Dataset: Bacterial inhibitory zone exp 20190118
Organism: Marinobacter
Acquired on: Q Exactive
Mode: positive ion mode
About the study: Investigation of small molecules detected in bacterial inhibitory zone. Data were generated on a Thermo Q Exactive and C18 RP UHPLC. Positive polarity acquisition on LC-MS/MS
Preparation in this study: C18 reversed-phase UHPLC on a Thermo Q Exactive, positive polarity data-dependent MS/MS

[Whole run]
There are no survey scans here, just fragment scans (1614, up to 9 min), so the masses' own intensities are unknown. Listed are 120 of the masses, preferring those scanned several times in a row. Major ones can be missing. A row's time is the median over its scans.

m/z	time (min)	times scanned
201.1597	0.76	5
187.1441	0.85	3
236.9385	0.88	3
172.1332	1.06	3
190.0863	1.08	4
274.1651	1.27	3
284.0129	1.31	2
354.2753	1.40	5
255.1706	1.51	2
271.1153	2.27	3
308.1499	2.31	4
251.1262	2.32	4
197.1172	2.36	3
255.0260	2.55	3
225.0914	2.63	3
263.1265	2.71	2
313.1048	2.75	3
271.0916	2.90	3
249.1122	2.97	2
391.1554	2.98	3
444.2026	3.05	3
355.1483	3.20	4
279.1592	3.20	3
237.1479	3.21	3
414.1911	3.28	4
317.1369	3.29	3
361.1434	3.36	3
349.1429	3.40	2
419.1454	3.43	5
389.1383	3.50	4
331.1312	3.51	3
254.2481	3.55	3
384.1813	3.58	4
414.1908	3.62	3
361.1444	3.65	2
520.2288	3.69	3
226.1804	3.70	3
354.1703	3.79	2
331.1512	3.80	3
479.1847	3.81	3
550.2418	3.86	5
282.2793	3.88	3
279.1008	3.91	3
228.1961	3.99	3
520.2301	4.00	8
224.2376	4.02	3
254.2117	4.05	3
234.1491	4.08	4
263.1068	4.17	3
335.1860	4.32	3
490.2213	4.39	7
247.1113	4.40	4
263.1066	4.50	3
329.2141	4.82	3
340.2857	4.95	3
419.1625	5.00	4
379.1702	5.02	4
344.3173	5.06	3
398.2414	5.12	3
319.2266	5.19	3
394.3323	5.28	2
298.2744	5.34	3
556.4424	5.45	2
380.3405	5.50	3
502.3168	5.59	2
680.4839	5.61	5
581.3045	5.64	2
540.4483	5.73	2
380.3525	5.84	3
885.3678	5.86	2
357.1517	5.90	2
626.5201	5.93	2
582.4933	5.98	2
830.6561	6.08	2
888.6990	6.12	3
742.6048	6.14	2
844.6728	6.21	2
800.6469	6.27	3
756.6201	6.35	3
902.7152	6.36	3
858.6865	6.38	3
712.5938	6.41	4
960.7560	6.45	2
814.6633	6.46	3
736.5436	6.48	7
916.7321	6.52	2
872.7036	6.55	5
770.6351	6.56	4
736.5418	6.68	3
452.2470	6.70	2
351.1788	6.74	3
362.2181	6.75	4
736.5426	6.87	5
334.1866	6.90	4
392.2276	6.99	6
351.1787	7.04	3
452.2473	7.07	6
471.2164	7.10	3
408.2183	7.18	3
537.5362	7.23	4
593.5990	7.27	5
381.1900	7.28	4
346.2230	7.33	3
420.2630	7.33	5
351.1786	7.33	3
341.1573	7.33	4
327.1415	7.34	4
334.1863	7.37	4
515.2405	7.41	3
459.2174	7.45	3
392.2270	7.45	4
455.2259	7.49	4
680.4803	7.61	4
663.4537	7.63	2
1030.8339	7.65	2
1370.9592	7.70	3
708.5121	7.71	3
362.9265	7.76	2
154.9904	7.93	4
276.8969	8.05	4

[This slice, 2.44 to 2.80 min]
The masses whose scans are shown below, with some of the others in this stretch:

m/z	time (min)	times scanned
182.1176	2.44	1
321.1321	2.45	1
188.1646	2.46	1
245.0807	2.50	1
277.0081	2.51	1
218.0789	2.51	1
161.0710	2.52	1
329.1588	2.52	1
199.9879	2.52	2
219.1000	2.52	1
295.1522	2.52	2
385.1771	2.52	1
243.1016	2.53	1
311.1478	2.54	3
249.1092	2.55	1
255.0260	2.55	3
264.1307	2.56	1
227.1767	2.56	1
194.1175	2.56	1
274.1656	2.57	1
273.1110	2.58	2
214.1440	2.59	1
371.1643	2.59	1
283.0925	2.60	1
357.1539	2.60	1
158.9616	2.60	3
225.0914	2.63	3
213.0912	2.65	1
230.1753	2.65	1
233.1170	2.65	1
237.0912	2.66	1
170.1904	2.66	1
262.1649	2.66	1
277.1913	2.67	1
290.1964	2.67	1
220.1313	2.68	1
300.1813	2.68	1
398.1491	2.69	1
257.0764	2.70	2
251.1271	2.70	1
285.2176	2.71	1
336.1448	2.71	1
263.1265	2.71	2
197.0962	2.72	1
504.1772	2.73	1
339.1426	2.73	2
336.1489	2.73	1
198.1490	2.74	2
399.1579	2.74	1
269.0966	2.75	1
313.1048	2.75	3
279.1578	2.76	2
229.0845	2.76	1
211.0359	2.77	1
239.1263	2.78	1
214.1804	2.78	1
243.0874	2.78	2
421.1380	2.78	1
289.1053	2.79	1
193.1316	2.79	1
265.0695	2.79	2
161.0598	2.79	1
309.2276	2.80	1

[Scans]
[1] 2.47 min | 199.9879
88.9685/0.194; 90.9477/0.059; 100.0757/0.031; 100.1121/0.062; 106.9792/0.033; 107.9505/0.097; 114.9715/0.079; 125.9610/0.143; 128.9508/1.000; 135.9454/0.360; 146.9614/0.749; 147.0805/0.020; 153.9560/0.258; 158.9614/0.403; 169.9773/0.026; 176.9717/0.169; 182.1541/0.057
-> Likely inorganic or metal-containing ion.

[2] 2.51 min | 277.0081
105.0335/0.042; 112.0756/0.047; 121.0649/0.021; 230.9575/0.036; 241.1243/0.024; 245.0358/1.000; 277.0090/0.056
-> Best ion formula, uncertain: C10H10N2NaO2S2+. Another ion of the same compound would help confirm this.
Assigned peaks: m/z 277.0090 C10H10N2NaO2S2+ precursor; m/z 245.0358 C10H10N2NaO2S+ (S lost); m/z 105.0335 C7H5O+ (C3H5N2NaOS2 lost)

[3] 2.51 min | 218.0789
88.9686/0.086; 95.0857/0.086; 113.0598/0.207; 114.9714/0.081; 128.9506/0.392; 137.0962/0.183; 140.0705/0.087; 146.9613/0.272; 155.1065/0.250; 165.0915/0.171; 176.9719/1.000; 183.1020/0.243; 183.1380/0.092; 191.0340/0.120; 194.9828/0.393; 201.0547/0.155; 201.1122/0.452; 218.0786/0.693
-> Best ion formula, uncertain: C10H13NNaO3+. Another ion of the same compound would help confirm this. Some main peaks are unassigned, so the spectrum may be mixed.

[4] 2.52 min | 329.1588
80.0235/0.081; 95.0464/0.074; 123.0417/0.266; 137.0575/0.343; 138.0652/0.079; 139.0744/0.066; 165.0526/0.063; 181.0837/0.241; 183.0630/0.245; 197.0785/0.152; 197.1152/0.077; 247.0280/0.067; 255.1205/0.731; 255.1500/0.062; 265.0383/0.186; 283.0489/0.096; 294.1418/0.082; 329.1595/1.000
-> Ion C14H26NaO7+, likely [M+Na]+ of C14H26O7; structure open.
Assigned peaks: m/z 329.1595 C14H26NaO7+ precursor; m/z 255.1205 C11H20NaO5+ (C3H6O2 lost); m/z 197.1152 C9H18NaO3+ (C5H8O4 lost); m/z 197.0785 C8H14NaO4+ (C6H12O3 lost); m/z 183.0630 C7H12NaO4+ (C7H14O3 lost); m/z 181.0837 C8H14NaO3+ (C6H12O4 lost); m/z 165.0526 C7H10NaO3+ (C7H16O4 lost); m/z 139.0744 C8H11O2+; m/z 137.0575 C6H10NaO2+ (C8H16O5 lost); m/z 123.0417 C5H8NaO2+; m/z 95.0464 C4H8NaO+

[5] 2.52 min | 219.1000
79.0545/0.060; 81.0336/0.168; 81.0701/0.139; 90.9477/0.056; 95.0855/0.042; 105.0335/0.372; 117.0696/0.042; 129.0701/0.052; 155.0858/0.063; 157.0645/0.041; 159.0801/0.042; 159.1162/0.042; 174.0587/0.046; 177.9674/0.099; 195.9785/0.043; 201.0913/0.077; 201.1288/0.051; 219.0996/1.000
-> [M+Na]+ of C11H16O3, probably Loliolide, CC1(C)CC(O)CC2(C)OC(=O)C=C12. Another ion of the same compound would help confirm this.
Assigned peaks: m/z 219.0996 C11H16NaO3+ precursor; m/z 159.0801 C11H11O+; m/z 129.0701 C10H9+; m/z 117.0696 C9H9+; m/z 105.0335 C7H5O+; m/z 95.0855 C7H11+ (C4H5NaO3 lost); m/z 81.0701 C6H9+ (C5H7NaO3 lost); m/z 81.0336 C5H5O+ (C6H11NaO2 lost); m/z 79.0545 C6H7+ (C5H9NaO3 lost)

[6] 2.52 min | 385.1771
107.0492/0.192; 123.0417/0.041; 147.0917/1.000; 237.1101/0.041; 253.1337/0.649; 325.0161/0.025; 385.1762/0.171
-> Best ion formula, uncertain: C21H25N2O5+.
Assigned peaks: m/z 385.1762 C21H25N2O5+ precursor; m/z 253.1337 C16H17N2O+ (C5H8O4 lost); m/z 147.0917 C9H11N2+; m/z 107.0492 C7H7O+

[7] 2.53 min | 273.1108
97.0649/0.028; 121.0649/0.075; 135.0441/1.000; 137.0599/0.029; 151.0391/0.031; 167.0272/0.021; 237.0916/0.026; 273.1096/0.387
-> Ranked ion formulas (unconfirmed): C16H17O4+, score 0.78; C9H22O7P+, score 0.15. Top candidate: [M+H]+ of C16H16O4. Assuming C16H17O4+: fragments: 135.0441 C8H7O2+, 121.0649 C8H9O+.

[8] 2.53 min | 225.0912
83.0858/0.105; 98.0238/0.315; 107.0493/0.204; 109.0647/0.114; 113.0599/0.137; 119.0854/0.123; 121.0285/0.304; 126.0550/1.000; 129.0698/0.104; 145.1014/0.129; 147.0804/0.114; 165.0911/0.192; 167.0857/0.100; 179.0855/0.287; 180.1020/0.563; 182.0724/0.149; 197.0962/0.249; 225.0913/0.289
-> Ion C15H13O2+, likely [M+H]+ of C15H12O2; structure open.

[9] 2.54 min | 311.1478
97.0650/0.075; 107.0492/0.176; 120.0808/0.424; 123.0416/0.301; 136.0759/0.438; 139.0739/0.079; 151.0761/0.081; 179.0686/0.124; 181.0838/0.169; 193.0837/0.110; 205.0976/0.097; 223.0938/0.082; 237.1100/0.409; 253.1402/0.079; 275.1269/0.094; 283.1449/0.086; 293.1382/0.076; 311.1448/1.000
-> Losses from the precursor: H2O to 293.1382, 2 H2O to 275.1269. By mass alone: 120.0808 C8H10N+. Often a marker: 120.0808 (phenylalanine immonium); isomers are possible.

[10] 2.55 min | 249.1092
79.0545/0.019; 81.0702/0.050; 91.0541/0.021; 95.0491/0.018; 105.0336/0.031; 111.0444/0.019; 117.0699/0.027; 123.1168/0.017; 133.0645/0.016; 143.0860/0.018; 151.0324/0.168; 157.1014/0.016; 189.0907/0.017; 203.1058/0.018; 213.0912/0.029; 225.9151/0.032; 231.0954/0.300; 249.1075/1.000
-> By mass alone: 123.1168 C9H15+, 91.0541 C7H7+, 81.0702 C6H9+, 79.0545 C6H7+.

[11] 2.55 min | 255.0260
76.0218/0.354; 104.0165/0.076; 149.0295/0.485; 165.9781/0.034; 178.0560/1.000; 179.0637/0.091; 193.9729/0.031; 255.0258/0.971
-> Best ion formula, uncertain: C10H11N2O2S2+.
Assigned peaks: m/z 255.0258 C10H11N2O2S2+ precursor; m/z 179.0637 C9H11N2S+ (CO2S lost); m/z 178.0560 C9H10N2S+•; m/z 149.0295 C8H7NS+•; m/z 104.0165 C3H6NOS+ (C7H5NOS lost); m/z 76.0218 C2H6NS+ (C8H5NO2S lost)

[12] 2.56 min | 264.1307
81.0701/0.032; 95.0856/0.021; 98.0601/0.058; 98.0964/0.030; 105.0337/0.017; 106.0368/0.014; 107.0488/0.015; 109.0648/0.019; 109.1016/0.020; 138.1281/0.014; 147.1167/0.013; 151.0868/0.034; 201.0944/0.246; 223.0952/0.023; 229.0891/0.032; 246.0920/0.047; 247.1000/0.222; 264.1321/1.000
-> By mass alone: 138.1281 C9H16N+, 109.1016 C8H13+, 98.0964 C6H12N+, 95.0856 C7H11+, 81.0701 C6H9+.

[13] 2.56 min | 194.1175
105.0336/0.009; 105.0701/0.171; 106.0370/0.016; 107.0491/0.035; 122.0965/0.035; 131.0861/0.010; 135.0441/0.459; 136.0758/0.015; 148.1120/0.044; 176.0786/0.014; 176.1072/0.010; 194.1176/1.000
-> Ion formula C11H16NO2+; adduct and structure open.
Structure candidates for C11H16NO2 [M]+, most likely first: 27% (4-carboxyphenyl)methyl-trimethylazanium, C[N+](C)(C)Cc1ccc(C(=O)O)cc1; 73% something else
Assigned peaks: m/z 194.1176 C11H16NO2+ precursor; m/z 148.1120 C10H14N+ (CH2O2 lost); m/z 135.0441 C8H7O2+ (C3H9N lost); m/z 122.0965 C8H12N+ (C3H4O2 lost); m/z 107.0491 C7H7O+ (C4H9NO lost); m/z 105.0701 C8H9+ (C3H7NO2 lost)

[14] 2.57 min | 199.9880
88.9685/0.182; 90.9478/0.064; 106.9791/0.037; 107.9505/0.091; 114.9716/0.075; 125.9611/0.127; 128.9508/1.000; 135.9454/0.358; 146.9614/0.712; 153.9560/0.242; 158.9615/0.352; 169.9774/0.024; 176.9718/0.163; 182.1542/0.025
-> Likely inorganic or metal-containing ion.

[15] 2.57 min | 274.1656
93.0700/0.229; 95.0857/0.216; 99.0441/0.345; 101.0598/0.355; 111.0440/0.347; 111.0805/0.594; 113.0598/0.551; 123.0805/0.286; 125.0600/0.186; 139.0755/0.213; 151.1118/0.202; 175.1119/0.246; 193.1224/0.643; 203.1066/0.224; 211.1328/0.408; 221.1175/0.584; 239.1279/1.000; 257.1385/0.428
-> Ion C13H24NO5+, likely [M+NH4]+ of C13H20O5; structure open.
Structure candidates for C13H20O5 [M+NH4]+, most likely first: 26% CC1CC(C)(C2OC(=O)C(C)C(O)C2C)OC1=O; 8% CC(=O)C1(C)CC2(O)CC(C)(C(C)=O)OC2(C)O1; 66% something else
Assigned peaks: m/z 257.1385 C13H21O5+ (NH3 lost); m/z 239.1279 C13H19O4+ (H2O + NH3 lost); m/z 221.1175 C13H17O3+ (2 H2O + NH3 lost); m/z 211.1328 C12H19O3+ (CH5NO2 lost); m/z 203.1066 C13H15O2+; m/z 193.1224 C12H17O2+; m/z 175.1119 C12H15O+; m/z 151.1118 C10H15O+ (C3H9NO4 lost); m/z 139.0755 C8H11O2+ (C5H13NO3 lost); m/z 125.0600 C7H9O2+ (C6H15NO3 lost); m/z 123.0805 C8H11O+ (C5H13NO4 lost); m/z 113.0598 C6H9O2+ (C7H15NO3 lost); m/z 111.0805 C7H11O+ (C6H13NO4 lost); m/z 111.0440 C6H7O2+ (C7H17NO3 lost); m/z 101.0598 C5H9O2+ (C8H15NO3 lost); m/z 99.0441 C5H7O2+ (C8H17NO3 lost); m/z 95.0857 C7H11+ (C6H13NO5 lost); m/z 93.0700 C7H9+ (C6H15NO5 lost)

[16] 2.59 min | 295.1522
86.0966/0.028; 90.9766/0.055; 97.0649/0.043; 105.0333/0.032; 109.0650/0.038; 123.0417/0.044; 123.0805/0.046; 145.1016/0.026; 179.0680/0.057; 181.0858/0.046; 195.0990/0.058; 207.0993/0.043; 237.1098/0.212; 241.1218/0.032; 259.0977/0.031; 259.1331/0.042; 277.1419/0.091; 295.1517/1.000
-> Losses from the precursor: H2O to 277.1419, 3 H2O to 241.1218. By mass alone: 145.1016 C11H13+, 86.0966 C5H12N+.

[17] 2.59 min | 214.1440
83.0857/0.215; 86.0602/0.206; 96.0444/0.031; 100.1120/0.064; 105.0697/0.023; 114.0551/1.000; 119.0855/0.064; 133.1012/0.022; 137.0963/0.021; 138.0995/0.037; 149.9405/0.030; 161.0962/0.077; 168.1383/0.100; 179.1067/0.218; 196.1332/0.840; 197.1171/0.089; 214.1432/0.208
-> Comes out with scan 5, and together they fit one molecule, C11H16O3, as [M+Na]+ there and [M+NH4]+ here. So this ion is probably C11H20NO3+.
Structure candidates for C11H19NO3 [M+H]+, most likely first: 11% 5-(cyclohexylamino)-5-oxopentanoic acid, O=C(O)CCCC(=O)NC1CCCCC1 (in silico); 89% something else
Assigned peaks: m/z 214.1432 C11H20NO3+ precursor; m/z 197.1171 C11H17O3+ (NH3 lost); m/z 196.1332 C11H18NO2+ (H2O lost); m/z 179.1067 C11H15O2+ (H2O + NH3 lost); m/z 168.1383 C10H18NO+ (CH2O2 lost); m/z 161.0962 C11H13O+ (2 H2O + NH3 lost); m/z 119.0855 C9H11+; m/z 114.0551 C5H8NO2+ (C6H12O lost); m/z 100.1120 C6H14N+ (C5H6O3 lost); m/z 86.0602 C4H8NO+ (C7H12O2 lost); m/z 83.0857 C6H11+ (C5H9NO3 lost)

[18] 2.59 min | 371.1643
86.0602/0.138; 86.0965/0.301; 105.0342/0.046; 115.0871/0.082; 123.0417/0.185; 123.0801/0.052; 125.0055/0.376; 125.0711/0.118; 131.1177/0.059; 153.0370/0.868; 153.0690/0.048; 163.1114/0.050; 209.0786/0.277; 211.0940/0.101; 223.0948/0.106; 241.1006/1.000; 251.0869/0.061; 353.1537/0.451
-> Losses from the precursor: H2O to 353.1537. By mass alone: 115.0871 C5H11N2O+, 86.0965 C5H12N+, 86.0602 C4H8NO+. Often a marker: 86.0965 (leucine or isoleucine immonium); isomers are possible.

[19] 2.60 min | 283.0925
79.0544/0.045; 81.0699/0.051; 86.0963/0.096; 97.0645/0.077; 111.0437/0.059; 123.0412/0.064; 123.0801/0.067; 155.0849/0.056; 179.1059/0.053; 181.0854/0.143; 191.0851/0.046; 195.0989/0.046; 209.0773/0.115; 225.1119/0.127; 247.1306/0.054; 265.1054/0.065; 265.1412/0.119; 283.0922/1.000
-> By mass alone: 86.0963 C5H12N+, 81.0699 C6H9+, 79.0544 C6H7+. Often a marker: 86.0963 (leucine or isoleucine immonium); isomers are possible.

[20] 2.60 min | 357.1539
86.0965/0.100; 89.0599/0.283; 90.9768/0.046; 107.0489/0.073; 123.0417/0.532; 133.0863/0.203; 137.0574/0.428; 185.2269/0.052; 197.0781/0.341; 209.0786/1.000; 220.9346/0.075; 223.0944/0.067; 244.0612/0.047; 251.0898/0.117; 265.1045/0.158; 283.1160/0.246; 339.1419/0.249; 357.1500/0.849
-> Best ion formula, uncertain: C15H26NaO8+.
Assigned peaks: m/z 357.1500 C15H26NaO8+ precursor; m/z 339.1419 C15H24NaO7+ (H2O lost); m/z 265.1045 C12H18NaO5+ (C3H8O3 lost); m/z 223.0944 C10H16NaO4+ (C5H10O4 lost); m/z 209.0786 C9H14NaO4+ (C6H12O4 lost); m/z 197.0781 C8H14NaO4+ (C7H12O4 lost); m/z 137.0574 C6H10NaO2+; m/z 133.0863 C6H13O3+; m/z 123.0417 C5H8NaO2+; m/z 107.0489 C7H7O+; m/z 89.0599 C4H9O2+

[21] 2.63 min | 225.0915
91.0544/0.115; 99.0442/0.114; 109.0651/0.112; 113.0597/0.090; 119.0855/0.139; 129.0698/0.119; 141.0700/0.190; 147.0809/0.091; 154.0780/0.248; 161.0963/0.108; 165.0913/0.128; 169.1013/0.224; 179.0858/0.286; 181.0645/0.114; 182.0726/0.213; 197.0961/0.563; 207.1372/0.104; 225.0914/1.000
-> Ion formula C15H13O2+; adduct and structure open.
Assigned peaks: m/z 225.0914 C15H13O2+ precursor; m/z 197.0961 C14H13O+ (CO lost); m/z 182.0726 C13H10O+•; m/z 181.0645 C13H9O+ (C2H4O lost); m/z 179.0858 C14H11+ (CH2O2 lost); m/z 169.1013 C13H13+ (C2O2 lost); m/z 154.0780 C12H10+•; m/z 141.0700 C11H9+ (C4H4O2 lost); m/z 129.0698 C10H9+ (C5H4O2 lost); m/z 109.0651 C7H9O+ (C8H4O lost); m/z 99.0442 C5H7O2+ (C10H6 lost); m/z 91.0544 C7H7+ (C8H6O2 lost)

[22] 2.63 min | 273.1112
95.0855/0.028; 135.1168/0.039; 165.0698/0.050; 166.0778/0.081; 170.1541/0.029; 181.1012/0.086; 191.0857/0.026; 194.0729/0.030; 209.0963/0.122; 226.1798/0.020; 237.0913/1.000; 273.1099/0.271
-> Ion C16H17O4+, likely [M+H]+ of C16H16O4; structure open.
Assigned peaks: m/z 273.1099 C16H17O4+ precursor; m/z 237.0913 C16H13O2+ (2 H2O lost); m/z 209.0963 C15H13O+ (CH2O2 + H2O lost); m/z 181.1012 C14H13+ (C2H4O4 lost); m/z 165.0698 C13H9+ (C3H8O4 lost)

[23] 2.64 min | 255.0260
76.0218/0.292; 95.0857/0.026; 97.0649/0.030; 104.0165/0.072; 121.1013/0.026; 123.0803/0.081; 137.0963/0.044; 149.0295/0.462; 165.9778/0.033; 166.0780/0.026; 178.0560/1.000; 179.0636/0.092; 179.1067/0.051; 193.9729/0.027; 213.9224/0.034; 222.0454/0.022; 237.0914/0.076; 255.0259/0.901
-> Best ion formula, uncertain: C10H11N2O2S2+.
Assigned peaks: m/z 255.0259 C10H11N2O2S2+ precursor; m/z 179.0636 C9H11N2S+ (CO2S lost); m/z 178.0560 C9H10N2S+•; m/z 149.0295 C8H7NS+•; m/z 123.0803 C8H11O+ (C2N2OS2 lost); m/z 104.0165 C3H6NOS+ (C7H5NOS lost); m/z 76.0218 C2H6NS+ (C8H5NO2S lost)

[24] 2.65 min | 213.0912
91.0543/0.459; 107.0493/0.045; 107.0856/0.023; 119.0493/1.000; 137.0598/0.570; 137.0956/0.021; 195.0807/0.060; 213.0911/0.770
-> Ion formula C14H13O2+; adduct and structure open.
Assigned peaks: m/z 213.0911 C14H13O2+ precursor; m/z 195.0807 C14H11O+ (H2O lost); m/z 137.0598 C8H9O2+ (C6H4 lost); m/z 119.0493 C8H7O+ (C6H6O lost); m/z 107.0493 C7H7O+ (C7H6O lost); m/z 91.0543 C7H7+ (C7H6O2 lost)

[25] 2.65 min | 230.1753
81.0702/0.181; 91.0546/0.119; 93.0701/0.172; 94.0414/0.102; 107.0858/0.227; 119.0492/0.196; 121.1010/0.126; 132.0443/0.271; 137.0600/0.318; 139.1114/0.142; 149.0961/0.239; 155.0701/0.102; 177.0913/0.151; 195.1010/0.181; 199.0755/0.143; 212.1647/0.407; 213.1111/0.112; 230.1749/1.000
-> Best ion formula, uncertain: C12H24NO3+.
Assigned peaks: m/z 230.1749 C12H24NO3+ precursor; m/z 212.1647 C12H22NO2+ (H2O lost); m/z 149.0961 C10H13O+; m/z 139.1114 C9H15O+ (C3H9NO2 lost); m/z 121.1010 C9H13+; m/z 119.0492 C8H7O+; m/z 107.0858 C8H11+; m/z 94.0414 C6H6O+•; m/z 93.0701 C7H9+; m/z 91.0546 C7H7+; m/z 81.0702 C6H9+ (C6H15NO3 lost)

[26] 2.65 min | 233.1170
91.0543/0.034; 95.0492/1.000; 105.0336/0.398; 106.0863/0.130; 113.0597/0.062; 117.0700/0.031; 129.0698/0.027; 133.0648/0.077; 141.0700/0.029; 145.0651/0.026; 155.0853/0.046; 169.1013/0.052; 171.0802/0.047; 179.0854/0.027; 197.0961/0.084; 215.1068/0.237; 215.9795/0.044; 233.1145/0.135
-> Ion formula C14H17O3+; adduct and structure open.
Assigned peaks: m/z 215.1068 C14H15O2+ (H2O lost); m/z 197.0961 C14H13O+ (2 H2O lost); m/z 171.0802 C12H11O+ (C2H6O2 lost); m/z 169.1013 C13H13+ (CH2O2 + H2O lost); m/z 155.0853 C12H11+ (C2H6O3 lost); m/z 133.0648 C9H9O+ (C5H8O2 lost); m/z 113.0597 C6H9O2+ (C8H8O lost); m/z 105.0336 C7H5O+ (C7H12O2 lost); m/z 95.0492 C6H7O+ (C8H10O2 lost)

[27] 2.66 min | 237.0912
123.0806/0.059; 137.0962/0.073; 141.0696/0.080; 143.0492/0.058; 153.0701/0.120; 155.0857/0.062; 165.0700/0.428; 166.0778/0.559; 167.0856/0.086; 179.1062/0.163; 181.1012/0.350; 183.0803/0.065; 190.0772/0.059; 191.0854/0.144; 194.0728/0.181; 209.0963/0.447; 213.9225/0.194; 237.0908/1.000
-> Comes out with scan 22, and together they fit one molecule, C16H16O4, as [M+H]+ there and [M+H-2H2O]+ here. That would make the ion C16H13O2+.
Assigned peaks: m/z 237.0908 C16H13O2+ precursor; m/z 209.0963 C15H13O+ (CO lost); m/z 194.0728 C14H10O+•; m/z 191.0854 C15H11+ (CH2O2 lost); m/z 190.0772 C15H10+•; m/z 183.0803 C13H11O+ (C3H2O lost); m/z 181.1012 C14H13+ (C2O2 lost); m/z 167.0856 C13H11+ (C3H2O2 lost); m/z 166.0778 C13H10+•; m/z 165.0700 C13H9+ (C3H4O2 lost); m/z 155.0857 C12H11+ (C4H2O2 lost); m/z 153.0701 C12H9+ (C4H4O2 lost); m/z 143.0492 C10H7O+ (C6H6O lost); m/z 141.0696 C11H9+ (C5H4O2 lost)

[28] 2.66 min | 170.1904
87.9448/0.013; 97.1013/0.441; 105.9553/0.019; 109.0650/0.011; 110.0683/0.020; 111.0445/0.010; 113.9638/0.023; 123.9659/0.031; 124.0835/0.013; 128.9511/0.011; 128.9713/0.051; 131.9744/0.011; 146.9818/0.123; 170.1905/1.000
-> Ion formula C11H24N+; adduct and structure open.
Assigned peaks: m/z 170.1905 C11H24N+ precursor; m/z 97.1013 C7H13+ (C4H11N lost)

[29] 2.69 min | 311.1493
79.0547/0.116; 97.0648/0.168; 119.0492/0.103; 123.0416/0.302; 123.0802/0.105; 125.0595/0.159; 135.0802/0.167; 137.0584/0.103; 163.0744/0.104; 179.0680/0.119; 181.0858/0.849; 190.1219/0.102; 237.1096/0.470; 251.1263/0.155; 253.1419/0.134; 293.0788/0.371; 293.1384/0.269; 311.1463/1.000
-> Losses from the precursor: H2O to 293.1384. By mass alone: 79.0547 C6H7+.

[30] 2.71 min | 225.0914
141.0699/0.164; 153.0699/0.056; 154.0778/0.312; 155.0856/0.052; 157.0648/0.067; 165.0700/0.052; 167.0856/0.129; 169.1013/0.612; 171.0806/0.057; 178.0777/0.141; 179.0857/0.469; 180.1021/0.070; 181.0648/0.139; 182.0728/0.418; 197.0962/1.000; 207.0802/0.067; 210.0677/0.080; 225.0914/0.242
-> Ion formula C15H13O2+; adduct and structure open.
Assigned peaks: m/z 225.0914 C15H13O2+ precursor; m/z 207.0802 C15H11O+ (H2O lost); m/z 197.0962 C14H13O+ (CO lost); m/z 182.0728 C13H10O+•; m/z 181.0648 C13H9O+ (C2H4O lost); m/z 179.0857 C14H11+ (CH2O2 lost); m/z 178.0777 C14H10+•; m/z 171.0806 C12H11O+ (C3H2O lost); m/z 169.1013 C13H13+ (C2O2 lost); m/z 167.0856 C13H11+ (C2H2O2 lost); m/z 165.0700 C13H9+ (C2H4O2 lost); m/z 157.0648 C11H9O+ (C4H4O lost); m/z 155.0856 C12H11+ (C3H2O2 lost); m/z 154.0778 C12H10+•; m/z 153.0699 C12H9+ (C3H4O2 lost); m/z 141.0699 C11H9+ (C4H4O2 lost)

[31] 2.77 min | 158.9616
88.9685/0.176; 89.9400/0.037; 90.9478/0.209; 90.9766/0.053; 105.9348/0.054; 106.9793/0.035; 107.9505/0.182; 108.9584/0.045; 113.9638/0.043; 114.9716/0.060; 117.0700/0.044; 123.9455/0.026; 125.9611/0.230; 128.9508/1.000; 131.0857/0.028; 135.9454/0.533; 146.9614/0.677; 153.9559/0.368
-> Likely salt cluster ion.

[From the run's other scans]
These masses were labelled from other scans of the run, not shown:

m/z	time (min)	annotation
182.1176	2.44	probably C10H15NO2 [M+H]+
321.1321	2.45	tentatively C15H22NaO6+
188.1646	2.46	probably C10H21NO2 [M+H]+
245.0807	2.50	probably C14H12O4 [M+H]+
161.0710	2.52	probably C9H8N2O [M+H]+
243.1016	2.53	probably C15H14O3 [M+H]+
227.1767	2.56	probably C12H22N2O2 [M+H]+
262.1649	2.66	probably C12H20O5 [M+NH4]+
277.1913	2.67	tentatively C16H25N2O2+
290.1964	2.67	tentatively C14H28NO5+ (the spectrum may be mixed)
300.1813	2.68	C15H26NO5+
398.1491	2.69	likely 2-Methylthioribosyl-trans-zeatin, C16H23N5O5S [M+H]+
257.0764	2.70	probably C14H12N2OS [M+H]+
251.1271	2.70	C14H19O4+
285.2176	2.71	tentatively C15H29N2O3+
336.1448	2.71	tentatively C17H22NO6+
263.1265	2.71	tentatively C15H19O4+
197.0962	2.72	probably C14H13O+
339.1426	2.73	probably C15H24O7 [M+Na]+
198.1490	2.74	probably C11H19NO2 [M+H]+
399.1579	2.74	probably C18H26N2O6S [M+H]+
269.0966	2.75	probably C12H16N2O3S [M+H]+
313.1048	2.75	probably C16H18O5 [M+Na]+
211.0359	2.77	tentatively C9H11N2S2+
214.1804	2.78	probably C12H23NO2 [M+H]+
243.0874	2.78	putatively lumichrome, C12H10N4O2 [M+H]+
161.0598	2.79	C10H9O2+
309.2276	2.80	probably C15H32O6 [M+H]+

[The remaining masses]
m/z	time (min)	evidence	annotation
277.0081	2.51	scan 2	tentatively C10H10N2NaO2S2+
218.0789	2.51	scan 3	tentatively C10H13NNaO3+ (the spectrum may be mixed)
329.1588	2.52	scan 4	probably C14H26O7 [M+Na]+
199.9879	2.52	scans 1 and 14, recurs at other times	probably an inorganic or metal-containing ion (perhaps background, or a peak's tail)
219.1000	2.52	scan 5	likely Loliolide, C11H16O3 [M+Na]+
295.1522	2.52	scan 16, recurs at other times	not assigned (perhaps background, or a peak's tail)
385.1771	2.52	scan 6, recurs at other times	tentatively C21H25N2O5+ (perhaps background, or a peak's tail)
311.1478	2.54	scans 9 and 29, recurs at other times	not assigned (perhaps background, or a peak's tail)
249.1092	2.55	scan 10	not assigned
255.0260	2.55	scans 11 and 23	tentatively C10H11N2O2S2+
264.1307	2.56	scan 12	not assigned
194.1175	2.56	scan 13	C11H16NO2+
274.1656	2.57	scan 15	probably C13H20O5 [M+NH4]+
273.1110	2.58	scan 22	probably C16H16O4 [M+H]+
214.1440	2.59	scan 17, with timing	probably [M+NH4]+ of the molecule that gives 219.1000 (likely Loliolide)
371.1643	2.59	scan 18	not assigned
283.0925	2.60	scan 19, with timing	probably [M+K]+ of the molecule that gives 262.1649 (C12H20O5)
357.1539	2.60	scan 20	tentatively C15H26NaO8+
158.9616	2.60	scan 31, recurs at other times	probably a salt cluster ion (perhaps background, or a peak's tail)
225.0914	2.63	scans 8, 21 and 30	probably C15H12O2 [M+H]+
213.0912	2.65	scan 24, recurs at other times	C14H13O2+ (perhaps background, or a peak's tail)
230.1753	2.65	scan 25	tentatively C12H24NO3+
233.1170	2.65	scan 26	C14H17O3+
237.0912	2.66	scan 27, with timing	probably [M+H-2H2O]+ of the molecule that gives 273.1110 (C16H16O4)
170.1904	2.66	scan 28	C11H24N+
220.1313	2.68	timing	probably [M+Na]+ of the molecule that gives 198.1490 (C11H19NO2)
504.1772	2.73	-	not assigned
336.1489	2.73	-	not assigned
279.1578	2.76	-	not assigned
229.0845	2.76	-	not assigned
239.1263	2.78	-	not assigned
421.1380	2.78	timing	probably [M+Na]+ of the molecule that gives 399.1579 (C18H26N2O6S)
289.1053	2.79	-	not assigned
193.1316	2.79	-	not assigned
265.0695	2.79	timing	probably [M+Na]+ of the molecule that gives 243.0874 (putatively lumichrome)

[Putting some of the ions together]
- At 2.52 min, 2 masses probably come from one molecule, likely Loliolide (C11H16O3): 219.1000 [M+Na]+ and 214.1440 [M+NH4]+.
- At 2.58 min, 2 masses probably come from one molecule, C16H16O4: 273.1110 [M+H]+ and 237.0912 [M+H-2H2O]+.
- At 2.66 min, 2 masses probably come from one molecule, C12H20O5: 262.1649 [M+NH4]+ and 283.0925 [M+K]+.
- At 2.74 min, 2 masses probably come from one molecule, C11H19NO2: 198.1490 [M+H]+ and 220.1313 [M+Na]+.
- At 2.74 min, 2 masses probably come from one molecule, C18H26N2O6S: 399.1579 [M+H]+ and 421.1380 [M+Na]+.
- At 2.78 min, 2 masses probably come from one molecule, putatively lumichrome (C12H10N4O2): 243.0874 [M+H]+ and 265.0695 [M+Na]+.